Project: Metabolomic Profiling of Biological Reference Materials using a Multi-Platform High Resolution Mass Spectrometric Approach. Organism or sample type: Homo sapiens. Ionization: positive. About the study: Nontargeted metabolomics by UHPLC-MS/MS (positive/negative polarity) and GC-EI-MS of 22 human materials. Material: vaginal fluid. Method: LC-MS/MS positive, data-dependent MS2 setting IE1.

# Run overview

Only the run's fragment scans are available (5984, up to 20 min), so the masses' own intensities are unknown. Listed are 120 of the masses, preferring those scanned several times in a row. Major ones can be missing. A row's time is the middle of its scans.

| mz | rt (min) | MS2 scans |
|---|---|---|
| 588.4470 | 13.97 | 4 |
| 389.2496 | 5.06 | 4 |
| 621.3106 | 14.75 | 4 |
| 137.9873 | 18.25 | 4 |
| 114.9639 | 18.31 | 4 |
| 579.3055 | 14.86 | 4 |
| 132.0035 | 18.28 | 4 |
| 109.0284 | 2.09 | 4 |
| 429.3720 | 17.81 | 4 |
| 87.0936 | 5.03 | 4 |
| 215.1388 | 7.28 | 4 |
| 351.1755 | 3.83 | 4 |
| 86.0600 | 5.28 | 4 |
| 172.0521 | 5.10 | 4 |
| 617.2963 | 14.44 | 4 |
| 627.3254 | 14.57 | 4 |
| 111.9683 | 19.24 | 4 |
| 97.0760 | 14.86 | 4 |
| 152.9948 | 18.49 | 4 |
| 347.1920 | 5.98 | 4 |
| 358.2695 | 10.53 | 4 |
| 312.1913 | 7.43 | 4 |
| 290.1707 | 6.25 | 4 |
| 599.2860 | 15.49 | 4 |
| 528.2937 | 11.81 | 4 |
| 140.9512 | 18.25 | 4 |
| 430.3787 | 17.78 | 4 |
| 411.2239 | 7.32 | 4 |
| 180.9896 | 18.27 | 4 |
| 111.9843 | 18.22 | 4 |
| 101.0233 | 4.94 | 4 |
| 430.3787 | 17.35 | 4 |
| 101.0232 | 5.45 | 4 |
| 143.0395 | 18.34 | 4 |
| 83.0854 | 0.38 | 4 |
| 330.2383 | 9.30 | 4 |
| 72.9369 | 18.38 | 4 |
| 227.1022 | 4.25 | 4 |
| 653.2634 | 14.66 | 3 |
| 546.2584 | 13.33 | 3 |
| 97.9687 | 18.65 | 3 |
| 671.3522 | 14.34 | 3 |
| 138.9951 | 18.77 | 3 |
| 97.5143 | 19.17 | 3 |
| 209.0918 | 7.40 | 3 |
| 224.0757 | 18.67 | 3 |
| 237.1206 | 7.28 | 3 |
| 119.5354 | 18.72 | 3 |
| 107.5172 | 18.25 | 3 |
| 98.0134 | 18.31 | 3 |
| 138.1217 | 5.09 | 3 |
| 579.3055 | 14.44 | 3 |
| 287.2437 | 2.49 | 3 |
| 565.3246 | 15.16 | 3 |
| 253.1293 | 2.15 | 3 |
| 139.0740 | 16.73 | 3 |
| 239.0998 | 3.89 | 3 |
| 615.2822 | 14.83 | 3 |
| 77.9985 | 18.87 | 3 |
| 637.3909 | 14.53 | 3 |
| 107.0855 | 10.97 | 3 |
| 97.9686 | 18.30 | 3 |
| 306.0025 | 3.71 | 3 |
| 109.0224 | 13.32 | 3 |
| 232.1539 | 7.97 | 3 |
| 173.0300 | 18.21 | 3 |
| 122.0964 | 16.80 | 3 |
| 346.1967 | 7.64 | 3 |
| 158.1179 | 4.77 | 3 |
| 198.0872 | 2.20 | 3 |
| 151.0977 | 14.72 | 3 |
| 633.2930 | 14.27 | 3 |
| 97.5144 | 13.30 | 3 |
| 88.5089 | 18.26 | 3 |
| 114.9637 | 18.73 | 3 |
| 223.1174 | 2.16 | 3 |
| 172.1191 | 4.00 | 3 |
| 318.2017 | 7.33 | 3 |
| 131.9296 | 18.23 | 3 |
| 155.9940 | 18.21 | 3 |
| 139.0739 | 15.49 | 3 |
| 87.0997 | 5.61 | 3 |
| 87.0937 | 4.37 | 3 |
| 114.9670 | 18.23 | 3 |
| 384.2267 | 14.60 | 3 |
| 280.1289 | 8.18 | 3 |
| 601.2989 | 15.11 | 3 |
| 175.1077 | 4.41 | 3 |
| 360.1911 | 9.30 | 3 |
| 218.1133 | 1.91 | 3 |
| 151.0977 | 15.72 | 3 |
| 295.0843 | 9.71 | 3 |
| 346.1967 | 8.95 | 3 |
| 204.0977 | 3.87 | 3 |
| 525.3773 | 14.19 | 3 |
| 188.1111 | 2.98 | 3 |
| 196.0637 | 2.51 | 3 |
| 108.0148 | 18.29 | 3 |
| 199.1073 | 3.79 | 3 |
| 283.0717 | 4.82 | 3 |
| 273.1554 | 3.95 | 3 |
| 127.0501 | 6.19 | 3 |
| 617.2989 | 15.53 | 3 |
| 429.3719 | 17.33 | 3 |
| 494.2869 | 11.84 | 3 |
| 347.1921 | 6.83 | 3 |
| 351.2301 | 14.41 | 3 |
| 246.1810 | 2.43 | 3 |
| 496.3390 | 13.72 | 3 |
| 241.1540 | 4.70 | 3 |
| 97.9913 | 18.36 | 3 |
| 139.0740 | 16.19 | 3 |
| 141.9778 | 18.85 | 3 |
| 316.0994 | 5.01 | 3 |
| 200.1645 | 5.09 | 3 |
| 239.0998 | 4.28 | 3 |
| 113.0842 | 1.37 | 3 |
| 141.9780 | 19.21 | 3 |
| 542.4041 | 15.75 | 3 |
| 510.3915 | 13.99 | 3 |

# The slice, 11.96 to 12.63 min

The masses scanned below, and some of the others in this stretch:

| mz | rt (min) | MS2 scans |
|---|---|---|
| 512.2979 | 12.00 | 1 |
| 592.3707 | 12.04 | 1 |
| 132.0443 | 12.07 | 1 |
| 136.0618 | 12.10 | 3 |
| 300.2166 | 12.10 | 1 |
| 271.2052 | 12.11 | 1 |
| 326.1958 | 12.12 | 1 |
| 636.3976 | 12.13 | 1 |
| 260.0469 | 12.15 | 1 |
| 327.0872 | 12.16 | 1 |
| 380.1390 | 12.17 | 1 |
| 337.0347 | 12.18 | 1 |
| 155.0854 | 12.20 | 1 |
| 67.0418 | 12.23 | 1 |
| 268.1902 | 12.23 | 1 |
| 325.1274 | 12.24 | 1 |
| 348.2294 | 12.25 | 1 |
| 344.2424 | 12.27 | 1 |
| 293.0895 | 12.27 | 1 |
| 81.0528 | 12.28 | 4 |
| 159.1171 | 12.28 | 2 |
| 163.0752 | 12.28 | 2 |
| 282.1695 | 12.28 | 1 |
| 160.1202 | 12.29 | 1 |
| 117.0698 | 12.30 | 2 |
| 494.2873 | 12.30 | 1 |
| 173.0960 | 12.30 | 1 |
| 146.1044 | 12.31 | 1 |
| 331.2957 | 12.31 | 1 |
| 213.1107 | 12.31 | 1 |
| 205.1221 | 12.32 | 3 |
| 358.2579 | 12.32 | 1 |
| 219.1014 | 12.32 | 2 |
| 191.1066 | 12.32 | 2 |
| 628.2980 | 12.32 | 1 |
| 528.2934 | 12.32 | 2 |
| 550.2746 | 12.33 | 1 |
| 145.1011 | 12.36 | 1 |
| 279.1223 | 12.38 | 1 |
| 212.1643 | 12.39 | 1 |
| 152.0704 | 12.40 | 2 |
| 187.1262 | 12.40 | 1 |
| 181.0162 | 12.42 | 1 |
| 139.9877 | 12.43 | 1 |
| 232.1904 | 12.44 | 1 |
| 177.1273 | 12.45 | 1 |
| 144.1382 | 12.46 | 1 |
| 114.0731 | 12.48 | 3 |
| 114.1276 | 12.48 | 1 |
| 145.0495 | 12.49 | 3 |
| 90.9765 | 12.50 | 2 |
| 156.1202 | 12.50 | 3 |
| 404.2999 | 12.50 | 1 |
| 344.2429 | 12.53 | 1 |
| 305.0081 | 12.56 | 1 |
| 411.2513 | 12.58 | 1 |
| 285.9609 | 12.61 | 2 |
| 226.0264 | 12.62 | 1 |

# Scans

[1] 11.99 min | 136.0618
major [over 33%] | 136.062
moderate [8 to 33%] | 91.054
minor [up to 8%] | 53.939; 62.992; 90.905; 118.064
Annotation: Best ion formula, uncertain: C5H6N5+.

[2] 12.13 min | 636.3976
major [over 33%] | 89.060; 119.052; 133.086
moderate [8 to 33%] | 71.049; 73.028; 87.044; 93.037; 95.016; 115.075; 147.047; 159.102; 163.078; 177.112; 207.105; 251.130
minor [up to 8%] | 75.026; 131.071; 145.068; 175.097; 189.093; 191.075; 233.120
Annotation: Low-mass fragments fit 159.102 C8H15O3+, 133.086 C6H13O3+, 131.071 C6H11O3+, 115.075 C6H11O2+, 89.060 C4H9O2+, 87.044 C4H7O2+, 73.028 C3H5O2+, 71.049 C4H7O+. Often a marker: 133.086 (polyethylene glycol unit), 89.060 (polyethylene glycol unit); isomers are possible.

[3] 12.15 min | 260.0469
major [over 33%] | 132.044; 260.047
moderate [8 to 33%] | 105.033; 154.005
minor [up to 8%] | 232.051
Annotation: Likely formula C14H10ClNO2 ([M+H]+, ion C14H11ClNO2+).
Peak assignments: 105.033 C7H5O+; 132.044 C8H6NO+; 154.005 C7H5ClNO+; 260.047 precursor
Ranked candidates for C14H10ClNO2 [M+H]+: 3-(5-chloro-2-hydroxyphenyl)-1,3-dihydroindol-2-one, O=C1Nc2ccccc2C1c1cc(Cl)ccc1O 0.08; O=C1NC(c2ccc(O)cc2Cl)c2ccccc21 (in silico) 0.07; something else 0.85

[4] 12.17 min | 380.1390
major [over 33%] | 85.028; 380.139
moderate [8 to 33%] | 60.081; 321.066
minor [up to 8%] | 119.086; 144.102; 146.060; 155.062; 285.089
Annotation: Best ion formula, uncertain: C16H22N5O4S+.
Peak assignments: 60.081 C3H10N+; 85.028 C4H5O2+; 321.066 C13H13N4O4S+ (C3H9N lost); 380.139 precursor
Ranked candidates for C16H21N5O4S [M+H]+: Cc1nc(C(=O)OC(CC(=O)[O-])C[N+](C)(C)C)c(-c2ccnc(N)n2)s1 (in silico) 0.19; something else 0.81

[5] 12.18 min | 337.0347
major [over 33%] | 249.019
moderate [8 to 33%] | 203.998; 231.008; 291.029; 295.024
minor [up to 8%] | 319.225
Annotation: Neutral losses: C2H2O to 295.024, CH2O2 to 291.029. Tentative formulas, best first: C12H15Cl2N2O5+, score 0.71. The first would be C12H14Cl2N2O5 as [M+H]+. Under C12H15Cl2N2O5+: peaks explained: 295.024 C10H13Cl2N2O4+, 291.029 C11H13Cl2N2O3+, 249.019 C9H11Cl2N2O2+, 231.008 C9H9Cl2N2O+, 203.998 C8H8Cl2NO+.

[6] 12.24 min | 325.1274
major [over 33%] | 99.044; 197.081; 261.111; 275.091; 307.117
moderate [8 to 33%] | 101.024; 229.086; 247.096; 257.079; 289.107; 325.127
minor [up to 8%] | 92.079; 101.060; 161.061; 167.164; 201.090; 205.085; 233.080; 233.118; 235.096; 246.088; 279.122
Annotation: Likely formula C16H20O7 ([M+H]+, ion C16H21O7+).
Peak assignments: 99.044 C5H7O2+; 101.024 C4H5O3+; 101.060 C5H9O2+; 197.081 C10H13O4+; 201.090 C13H13O2+; 229.086 C14H13O3+; 233.080 C13H13O4+ (C3H8O3 lost); 233.118 C14H17O3+ (C2H4O4 lost); 235.096 C13H15O4+ (C3H6O3 lost); 247.096 C14H15O4+ (C2H6O3 lost); 261.111 C15H17O4+ (CH2O2 + H2O lost); 275.091 C15H15O5+; 279.122 C15H19O5+ (CH2O2 lost); 289.107 C16H17O5+ (2 H2O lost); 307.117 C16H19O6+ (H2O lost); 325.127 precursor

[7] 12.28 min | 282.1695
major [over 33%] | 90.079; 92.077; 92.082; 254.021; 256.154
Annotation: Best ion formula, uncertain: C15H24NO4+.

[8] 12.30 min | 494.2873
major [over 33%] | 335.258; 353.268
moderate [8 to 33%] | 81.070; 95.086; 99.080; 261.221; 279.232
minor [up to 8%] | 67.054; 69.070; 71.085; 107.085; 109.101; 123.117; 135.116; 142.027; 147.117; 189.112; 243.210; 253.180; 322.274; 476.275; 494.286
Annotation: Ion formula C23H45NO8P+; adduct and structure open.
Peak assignments: 67.054 C5H7+; 69.070 C5H9+; 71.085 C5H11+; 81.070 C6H9+; 95.086 C7H11+; 99.080 C6H11O+; 109.101 C8H13+; 123.117 C9H15+; 135.116 C10H15+; 142.027 C2H9NO4P+; 147.117 C11H15+; 189.112 C9H17O4+; 243.210 C18H27+; 261.221 C18H29O+; 279.232 C18H31O2+; 322.274 C20H36NO2+; 335.258 C21H35O3+; 353.268 C21H37O4+; 476.275 C23H43NO7P+ (H2O lost); 494.286 precursor

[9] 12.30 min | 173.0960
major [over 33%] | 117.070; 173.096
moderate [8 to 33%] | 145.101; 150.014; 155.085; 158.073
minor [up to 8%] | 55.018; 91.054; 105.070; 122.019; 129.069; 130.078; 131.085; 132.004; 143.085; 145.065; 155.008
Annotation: Ion formula C12H13O+; adduct and structure open. May be an in-source fragment.
Peak assignments: 55.018 C3H3O+; 91.054 C7H7+ (C5H6O lost); 105.070 C8H9+ (C4H4O lost); 117.070 C9H9+ (C3H4O lost); 131.085 C10H11+ (C2H2O lost); 143.085 C11H11+ (CH2O lost); 145.065 C10H9O+ (C2H4 lost); 145.101 C11H13+ (CO lost); 155.085 C12H11+ (H2O lost); 158.073 C11H10O+•; 173.096 precursor

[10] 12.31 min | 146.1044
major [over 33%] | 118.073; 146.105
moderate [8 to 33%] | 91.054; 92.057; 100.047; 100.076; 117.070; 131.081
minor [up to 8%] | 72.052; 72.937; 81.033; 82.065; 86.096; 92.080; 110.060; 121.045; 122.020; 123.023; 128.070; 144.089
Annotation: Best ion formula, uncertain: C11H13+. What was isolated is the M+1 isotope of that ion.

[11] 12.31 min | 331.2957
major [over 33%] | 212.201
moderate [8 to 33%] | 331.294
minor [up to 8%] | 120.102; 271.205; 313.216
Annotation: Tentative formulas, best first: C18H39N2O3+, score 0.19.

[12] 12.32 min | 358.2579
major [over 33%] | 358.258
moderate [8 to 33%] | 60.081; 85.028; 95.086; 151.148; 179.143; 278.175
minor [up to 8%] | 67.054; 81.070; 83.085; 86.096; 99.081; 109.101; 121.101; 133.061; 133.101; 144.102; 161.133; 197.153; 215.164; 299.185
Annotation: Lipid: CAR 12:1;O (C19H35NO5, [M+H]+).
Peak assignments: 60.081 C3H10N+; 67.054 C5H7+; 81.070 C6H9+; 83.085 C6H11+; 85.028 C4H5O2+; 86.096 C5H12N+; 95.086 C7H11+; 99.081 C6H11O+; 109.101 C8H13+; 121.101 C9H13+; 144.102 C7H14NO2+; 151.148 C11H19+; 161.133 C12H17+; 179.143 C12H19O+; 197.153 C12H21O2+; 215.164 C12H23O3+; 278.175 C16H24NO3+; 299.185 C16H27O5+ (C3H9N lost); 358.258 precursor

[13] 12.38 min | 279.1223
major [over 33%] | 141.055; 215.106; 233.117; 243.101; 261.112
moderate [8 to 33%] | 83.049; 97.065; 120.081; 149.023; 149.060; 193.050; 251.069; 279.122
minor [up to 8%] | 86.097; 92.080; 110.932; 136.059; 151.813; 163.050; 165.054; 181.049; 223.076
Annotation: Formula C15H18O5 ([M+H]+), rings plus double bonds: 7. No structure assigned.
Peak assignments: 83.049 C5H7O+; 97.065 C6H9O+; 141.055 C7H9O3+; 149.023 C8H5O3+; 149.060 C9H9O2+; 165.054 C9H9O3+; 181.049 C9H9O4+ (C6H10O lost); 193.050 C10H9O4+ (C5H10O lost); 215.106 C14H15O2+ (CH2O2 + H2O lost); 233.117 C14H17O3+ (CH2O2 lost); 243.101 C15H15O3+ (2 H2O lost); 261.112 C15H17O4+ (H2O lost); 279.122 precursor

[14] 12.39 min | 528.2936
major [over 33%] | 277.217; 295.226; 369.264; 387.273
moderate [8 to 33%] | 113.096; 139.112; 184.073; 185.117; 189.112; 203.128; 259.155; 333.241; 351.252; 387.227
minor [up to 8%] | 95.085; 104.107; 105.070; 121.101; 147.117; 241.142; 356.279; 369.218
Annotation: Best ion formula, uncertain: C23H47NO10P+.
Peak assignments: 95.085 C7H11+; 104.107 C5H14NO+; 105.070 C8H9+; 113.096 C7H13O+; 121.101 C9H13+; 139.112 C9H15O+; 147.117 C11H15+; 184.073 C5H15NO4P+; 185.117 C10H17O3+; 189.112 C9H17O4+; 203.128 C10H19O4+; 277.217 C18H29O2+; 295.226 C18H31O3+; 351.252 C21H35O4+; 356.279 C20H38NO4+; 369.218 C20H34O4P+; 369.264 C21H37O5+; 387.273 C21H39O6+

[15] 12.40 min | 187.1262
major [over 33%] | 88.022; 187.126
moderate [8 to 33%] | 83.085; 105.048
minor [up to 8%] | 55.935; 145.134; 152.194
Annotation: Likely 3-cyclohexyl-1,1-dimethylthiourea, CN(C)C(=S)NC1CCCCC1 (C9H18N2S, [M+H]+).
Peak assignments: 83.085 C6H11+ (piece *C1CCCCC1); 88.022 C3H6NS+ (C6H13N lost); 105.048 C3H9N2S+ (C6H10 lost); 187.126 precursor
Ranked candidates for C9H18N2S [M+H]+: 3-cyclohexyl-1,1-dimethylthiourea, CN(C)C(=S)NC1CCCCC1 0.74; something else 0.26

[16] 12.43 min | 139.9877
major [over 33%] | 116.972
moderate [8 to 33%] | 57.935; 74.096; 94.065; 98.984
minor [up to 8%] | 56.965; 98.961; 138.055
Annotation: Reads as inorganic or metal-containing ion.

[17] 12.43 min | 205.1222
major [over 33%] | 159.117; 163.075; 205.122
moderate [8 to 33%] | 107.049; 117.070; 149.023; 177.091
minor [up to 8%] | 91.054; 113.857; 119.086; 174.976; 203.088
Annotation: Ion formula C13H17O2+; adduct and structure open.
Peak assignments: 107.049 C7H7O+ (C6H10O lost); 117.070 C9H9+ (C4H8O2 lost); 119.086 C9H11+ (C4H6O2 lost); 159.117 C12H15+ (CH2O2 lost); 163.075 C10H11O2+ (C3H6 lost); 177.091 C11H13O2+ (C2H4 lost); 205.122 precursor

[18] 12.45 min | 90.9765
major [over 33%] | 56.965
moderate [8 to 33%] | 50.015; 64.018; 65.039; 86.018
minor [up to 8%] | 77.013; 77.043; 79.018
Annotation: No confident match or formula.

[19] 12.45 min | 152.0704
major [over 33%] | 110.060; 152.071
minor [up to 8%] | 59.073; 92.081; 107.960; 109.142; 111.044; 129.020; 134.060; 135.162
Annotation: Ion formula C8H10NO2+; adduct and structure open.
Peak assignments: 110.060 C6H8NO+ (C2H2O lost); 111.044 C6H7O2+ (C2H3N lost); 134.060 C8H8NO+ (H2O lost); 152.071 precursor

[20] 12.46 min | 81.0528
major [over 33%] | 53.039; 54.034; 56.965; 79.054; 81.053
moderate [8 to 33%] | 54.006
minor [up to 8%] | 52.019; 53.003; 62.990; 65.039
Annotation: Unassigned.

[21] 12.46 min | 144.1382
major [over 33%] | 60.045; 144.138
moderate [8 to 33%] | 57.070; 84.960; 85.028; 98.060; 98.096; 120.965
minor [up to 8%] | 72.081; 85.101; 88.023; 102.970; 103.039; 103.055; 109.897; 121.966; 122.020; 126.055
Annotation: Likely formula C8H17NO ([M+H]+, ion C8H18NO+).

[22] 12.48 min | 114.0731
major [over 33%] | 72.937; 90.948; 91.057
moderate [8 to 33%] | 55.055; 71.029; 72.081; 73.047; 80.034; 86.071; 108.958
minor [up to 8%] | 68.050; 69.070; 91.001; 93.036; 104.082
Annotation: No confident match or formula.

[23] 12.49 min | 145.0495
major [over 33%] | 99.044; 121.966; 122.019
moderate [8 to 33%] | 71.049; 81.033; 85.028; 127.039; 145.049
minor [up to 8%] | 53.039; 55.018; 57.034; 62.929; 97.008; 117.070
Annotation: Ion formula C6H9O4+; adduct and structure open.
Peak assignments: 53.039 C4H5+ (C2H4O4 lost); 71.049 C4H7O+ (C2H2O3 lost); 81.033 C5H5O+ (CH2O2 + H2O lost); 85.028 C4H5O2+ (C2H4O2 lost); 99.044 C5H7O2+ (CH2O2 lost); 127.039 C6H7O3+ (H2O lost); 145.049 precursor

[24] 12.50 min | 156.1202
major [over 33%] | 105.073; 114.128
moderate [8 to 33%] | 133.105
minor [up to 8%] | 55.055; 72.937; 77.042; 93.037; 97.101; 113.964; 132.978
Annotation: No confident match or formula.

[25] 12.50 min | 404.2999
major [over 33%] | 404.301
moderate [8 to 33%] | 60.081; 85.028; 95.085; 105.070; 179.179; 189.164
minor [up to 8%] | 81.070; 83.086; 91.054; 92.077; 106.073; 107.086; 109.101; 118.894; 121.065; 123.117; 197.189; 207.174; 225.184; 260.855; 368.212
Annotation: Fragments are those of a acylcarnitine. Mass fits CAR 14:0;O2, C21H41NO6, as [M+H]+. Only the carbons, unsaturation and extra oxygens of the chain are known.
Peak assignments: 60.081 C3H10N+; 81.070 C6H9+; 83.086 C6H11+; 85.028 C4H5O2+; 91.054 C7H7+; 95.085 C7H11+; 105.070 C8H9+; 107.086 C8H11+; 109.101 C8H13+; 121.065 C8H9O+; 123.117 C9H15+; 179.179 C13H23+; 189.164 C14H21+; 197.189 C13H25O+; 207.174 C14H23O+; 225.184 C14H25O2+; 404.301 precursor

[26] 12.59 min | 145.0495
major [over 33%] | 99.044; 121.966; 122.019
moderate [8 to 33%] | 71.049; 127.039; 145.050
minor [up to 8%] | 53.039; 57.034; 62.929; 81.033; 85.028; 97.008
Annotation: Ion formula C6H9O4+; adduct and structure open.
Peak assignments: 53.039 C4H5+ (C2H4O4 lost); 57.034 C3H5O+ (C3H4O3 lost); 71.049 C4H7O+ (C2H2O3 lost); 81.033 C5H5O+ (CH2O2 + H2O lost); 85.028 C4H5O2+ (C2H4O2 lost); 99.044 C5H7O2+ (CH2O2 lost); 127.039 C6H7O3+ (H2O lost); 145.050 precursor

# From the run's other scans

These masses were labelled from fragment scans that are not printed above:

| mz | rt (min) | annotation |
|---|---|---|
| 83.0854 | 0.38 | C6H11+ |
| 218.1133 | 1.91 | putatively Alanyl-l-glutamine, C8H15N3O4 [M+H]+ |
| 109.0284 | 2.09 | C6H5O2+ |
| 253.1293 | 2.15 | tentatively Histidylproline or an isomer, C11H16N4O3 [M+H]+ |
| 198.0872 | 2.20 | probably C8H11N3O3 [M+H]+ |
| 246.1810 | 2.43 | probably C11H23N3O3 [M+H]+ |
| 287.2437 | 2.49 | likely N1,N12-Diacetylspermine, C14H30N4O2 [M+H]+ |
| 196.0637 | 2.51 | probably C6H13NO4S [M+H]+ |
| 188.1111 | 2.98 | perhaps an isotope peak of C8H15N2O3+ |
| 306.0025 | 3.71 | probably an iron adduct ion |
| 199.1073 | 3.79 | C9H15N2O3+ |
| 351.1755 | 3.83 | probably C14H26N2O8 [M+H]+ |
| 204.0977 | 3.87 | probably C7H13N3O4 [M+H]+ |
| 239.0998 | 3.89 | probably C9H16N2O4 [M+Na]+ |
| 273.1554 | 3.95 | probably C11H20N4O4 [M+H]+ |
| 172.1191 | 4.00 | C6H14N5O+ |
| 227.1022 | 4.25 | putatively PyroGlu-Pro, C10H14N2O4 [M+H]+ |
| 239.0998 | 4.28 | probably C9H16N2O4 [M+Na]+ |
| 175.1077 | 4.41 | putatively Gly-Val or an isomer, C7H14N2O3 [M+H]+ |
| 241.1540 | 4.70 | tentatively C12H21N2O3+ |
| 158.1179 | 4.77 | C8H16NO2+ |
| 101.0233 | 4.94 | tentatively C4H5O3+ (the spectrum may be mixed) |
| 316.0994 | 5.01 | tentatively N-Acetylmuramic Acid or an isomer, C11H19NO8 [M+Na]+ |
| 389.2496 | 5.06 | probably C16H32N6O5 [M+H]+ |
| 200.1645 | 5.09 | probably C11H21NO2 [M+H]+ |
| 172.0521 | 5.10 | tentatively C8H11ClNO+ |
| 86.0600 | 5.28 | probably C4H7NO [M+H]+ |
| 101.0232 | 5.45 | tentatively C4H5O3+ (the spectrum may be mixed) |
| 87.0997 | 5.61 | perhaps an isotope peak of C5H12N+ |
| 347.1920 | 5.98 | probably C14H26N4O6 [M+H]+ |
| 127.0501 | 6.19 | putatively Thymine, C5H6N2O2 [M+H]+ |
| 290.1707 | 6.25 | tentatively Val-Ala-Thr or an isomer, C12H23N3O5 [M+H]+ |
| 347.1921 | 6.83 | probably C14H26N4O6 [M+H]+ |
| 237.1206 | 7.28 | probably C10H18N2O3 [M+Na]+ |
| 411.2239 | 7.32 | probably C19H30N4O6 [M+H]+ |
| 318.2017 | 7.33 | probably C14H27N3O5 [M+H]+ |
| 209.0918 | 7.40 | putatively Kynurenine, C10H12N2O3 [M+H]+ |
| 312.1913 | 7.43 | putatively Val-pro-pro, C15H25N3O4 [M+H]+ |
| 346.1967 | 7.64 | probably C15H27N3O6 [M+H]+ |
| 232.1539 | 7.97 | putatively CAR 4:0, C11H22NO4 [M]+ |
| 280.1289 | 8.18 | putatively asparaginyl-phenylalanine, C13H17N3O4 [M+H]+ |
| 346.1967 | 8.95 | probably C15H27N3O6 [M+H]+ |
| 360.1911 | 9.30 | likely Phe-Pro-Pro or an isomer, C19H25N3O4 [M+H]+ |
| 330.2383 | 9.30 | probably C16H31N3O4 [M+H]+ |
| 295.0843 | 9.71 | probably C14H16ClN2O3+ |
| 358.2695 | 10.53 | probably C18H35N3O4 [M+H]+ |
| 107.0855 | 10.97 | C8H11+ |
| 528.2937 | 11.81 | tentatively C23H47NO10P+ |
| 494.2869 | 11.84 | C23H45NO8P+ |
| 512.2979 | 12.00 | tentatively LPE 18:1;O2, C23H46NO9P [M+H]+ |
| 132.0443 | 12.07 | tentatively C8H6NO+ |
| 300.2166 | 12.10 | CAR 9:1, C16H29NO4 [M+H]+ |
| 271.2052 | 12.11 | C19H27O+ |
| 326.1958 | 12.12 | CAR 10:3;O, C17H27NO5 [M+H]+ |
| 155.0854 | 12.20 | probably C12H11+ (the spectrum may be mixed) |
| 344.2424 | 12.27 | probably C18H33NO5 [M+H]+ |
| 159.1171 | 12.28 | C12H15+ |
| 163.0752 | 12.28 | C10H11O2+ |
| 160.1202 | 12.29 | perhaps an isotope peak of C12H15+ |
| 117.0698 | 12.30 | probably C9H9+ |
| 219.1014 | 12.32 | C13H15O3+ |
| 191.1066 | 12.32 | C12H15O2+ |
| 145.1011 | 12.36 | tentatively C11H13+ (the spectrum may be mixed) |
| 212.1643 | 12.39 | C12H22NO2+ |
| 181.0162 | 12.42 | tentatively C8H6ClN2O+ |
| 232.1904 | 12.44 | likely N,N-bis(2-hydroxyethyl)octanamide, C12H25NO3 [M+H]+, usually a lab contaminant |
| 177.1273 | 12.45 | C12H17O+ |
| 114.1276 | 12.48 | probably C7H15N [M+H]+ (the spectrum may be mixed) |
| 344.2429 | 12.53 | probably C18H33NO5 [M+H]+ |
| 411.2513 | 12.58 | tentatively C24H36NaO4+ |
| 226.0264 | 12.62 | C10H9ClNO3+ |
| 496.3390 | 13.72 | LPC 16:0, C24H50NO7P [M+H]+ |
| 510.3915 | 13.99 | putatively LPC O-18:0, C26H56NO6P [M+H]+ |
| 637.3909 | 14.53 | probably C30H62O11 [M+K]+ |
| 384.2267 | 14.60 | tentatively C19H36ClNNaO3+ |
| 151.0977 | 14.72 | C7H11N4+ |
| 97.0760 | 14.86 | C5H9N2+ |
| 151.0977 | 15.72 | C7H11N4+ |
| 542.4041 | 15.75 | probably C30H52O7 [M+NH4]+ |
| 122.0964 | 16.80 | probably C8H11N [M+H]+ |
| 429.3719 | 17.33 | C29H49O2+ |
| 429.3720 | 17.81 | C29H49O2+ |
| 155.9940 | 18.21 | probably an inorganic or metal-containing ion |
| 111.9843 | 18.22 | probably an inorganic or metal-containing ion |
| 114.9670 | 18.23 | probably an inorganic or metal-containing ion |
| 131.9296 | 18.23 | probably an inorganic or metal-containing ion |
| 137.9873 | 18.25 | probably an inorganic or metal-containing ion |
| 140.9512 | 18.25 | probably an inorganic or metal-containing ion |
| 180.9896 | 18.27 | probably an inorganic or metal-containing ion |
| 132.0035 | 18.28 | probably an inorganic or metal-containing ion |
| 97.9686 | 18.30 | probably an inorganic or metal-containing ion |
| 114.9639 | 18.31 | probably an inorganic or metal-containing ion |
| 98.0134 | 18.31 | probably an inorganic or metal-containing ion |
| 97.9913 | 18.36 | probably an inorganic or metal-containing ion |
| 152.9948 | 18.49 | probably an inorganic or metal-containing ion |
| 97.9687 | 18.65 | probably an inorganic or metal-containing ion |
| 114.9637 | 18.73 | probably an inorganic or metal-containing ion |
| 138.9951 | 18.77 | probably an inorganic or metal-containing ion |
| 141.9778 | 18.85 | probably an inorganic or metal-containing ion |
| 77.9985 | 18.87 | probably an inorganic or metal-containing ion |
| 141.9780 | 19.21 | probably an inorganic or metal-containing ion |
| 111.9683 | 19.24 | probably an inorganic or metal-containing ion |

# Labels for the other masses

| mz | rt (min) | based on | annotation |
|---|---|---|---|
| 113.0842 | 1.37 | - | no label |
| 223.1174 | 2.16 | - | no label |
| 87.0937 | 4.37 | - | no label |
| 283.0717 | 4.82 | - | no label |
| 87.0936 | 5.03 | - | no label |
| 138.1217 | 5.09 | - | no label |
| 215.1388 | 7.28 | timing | probably [M+H]+ of the molecule that gives 237.1206 (C10H18N2O3) |
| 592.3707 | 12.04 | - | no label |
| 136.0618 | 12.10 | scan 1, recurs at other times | tentatively C5H6N5+ (perhaps background, or a peak's tail) |
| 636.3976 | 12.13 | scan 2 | no label |
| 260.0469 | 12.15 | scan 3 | probably C14H10ClNO2 [M+H]+ |
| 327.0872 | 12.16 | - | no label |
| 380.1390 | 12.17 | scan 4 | tentatively C16H22N5O4S+ |
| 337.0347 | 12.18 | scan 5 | no label |
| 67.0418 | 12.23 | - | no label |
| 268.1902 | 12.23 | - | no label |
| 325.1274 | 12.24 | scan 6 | probably C16H20O7 [M+H]+ |
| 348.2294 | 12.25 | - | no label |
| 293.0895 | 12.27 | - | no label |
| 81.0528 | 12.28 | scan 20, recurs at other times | no label (perhaps background, or a peak's tail) |
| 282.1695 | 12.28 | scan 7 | tentatively C15H24NO4+ |
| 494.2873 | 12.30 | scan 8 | C23H45NO8P+ |
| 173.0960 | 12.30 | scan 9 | C12H13O+ |
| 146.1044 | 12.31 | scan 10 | perhaps an isotope peak of C11H13+ |
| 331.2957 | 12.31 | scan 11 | no label |
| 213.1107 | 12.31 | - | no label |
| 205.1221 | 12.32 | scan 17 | C13H17O2+ |
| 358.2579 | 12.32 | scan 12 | CAR 12:1;O, C19H35NO5 [M+H]+ |
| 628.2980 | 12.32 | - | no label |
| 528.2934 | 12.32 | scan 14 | tentatively C23H47NO10P+ |
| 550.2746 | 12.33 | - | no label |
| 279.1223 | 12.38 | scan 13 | probably C15H18O5 [M+H]+ |
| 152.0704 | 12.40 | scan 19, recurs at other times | C8H10NO2+ (perhaps background, or a peak's tail) |
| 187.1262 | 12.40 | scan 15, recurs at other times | likely 3-cyclohexyl-1,1-dimethylthiourea, C9H18N2S [M+H]+ (perhaps background, or a peak's tail) |
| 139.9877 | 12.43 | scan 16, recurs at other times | probably an inorganic or metal-containing ion (perhaps background, or a peak's tail) |
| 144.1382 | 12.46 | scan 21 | probably C8H17NO [M+H]+ |
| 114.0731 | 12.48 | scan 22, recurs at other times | no label (perhaps background, or a peak's tail) |
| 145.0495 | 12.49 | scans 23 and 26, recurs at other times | C6H9O4+ (perhaps background, or a peak's tail) |
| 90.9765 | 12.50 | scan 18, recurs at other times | no label (perhaps background, or a peak's tail) |
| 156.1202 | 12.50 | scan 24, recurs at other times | no label (perhaps background, or a peak's tail) |
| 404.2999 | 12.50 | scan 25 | CAR 14:0;O2, C21H41NO6 [M+H]+ |
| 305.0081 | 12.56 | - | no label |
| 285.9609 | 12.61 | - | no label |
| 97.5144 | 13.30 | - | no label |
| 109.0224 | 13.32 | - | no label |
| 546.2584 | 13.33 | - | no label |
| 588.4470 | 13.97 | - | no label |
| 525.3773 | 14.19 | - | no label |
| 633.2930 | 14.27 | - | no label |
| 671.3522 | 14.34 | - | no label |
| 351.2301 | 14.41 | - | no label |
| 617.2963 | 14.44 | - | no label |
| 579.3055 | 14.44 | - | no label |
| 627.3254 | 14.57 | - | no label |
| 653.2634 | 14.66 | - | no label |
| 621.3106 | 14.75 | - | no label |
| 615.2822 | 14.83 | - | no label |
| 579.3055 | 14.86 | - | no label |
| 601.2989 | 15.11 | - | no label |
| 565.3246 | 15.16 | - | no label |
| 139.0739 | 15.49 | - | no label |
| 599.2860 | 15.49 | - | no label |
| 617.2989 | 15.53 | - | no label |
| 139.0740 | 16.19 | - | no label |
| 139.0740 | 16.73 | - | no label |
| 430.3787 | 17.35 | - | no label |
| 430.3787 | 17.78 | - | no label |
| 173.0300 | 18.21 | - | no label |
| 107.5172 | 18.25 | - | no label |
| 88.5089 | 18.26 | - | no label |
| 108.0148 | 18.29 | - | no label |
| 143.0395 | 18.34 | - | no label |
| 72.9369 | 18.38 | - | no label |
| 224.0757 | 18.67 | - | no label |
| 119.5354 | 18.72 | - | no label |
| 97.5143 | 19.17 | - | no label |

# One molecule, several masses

- At 7.28 min, 2 masses probably come from one molecule, C10H18N2O3: 237.1206 [M+Na]+ and 215.1388 [M+H]+.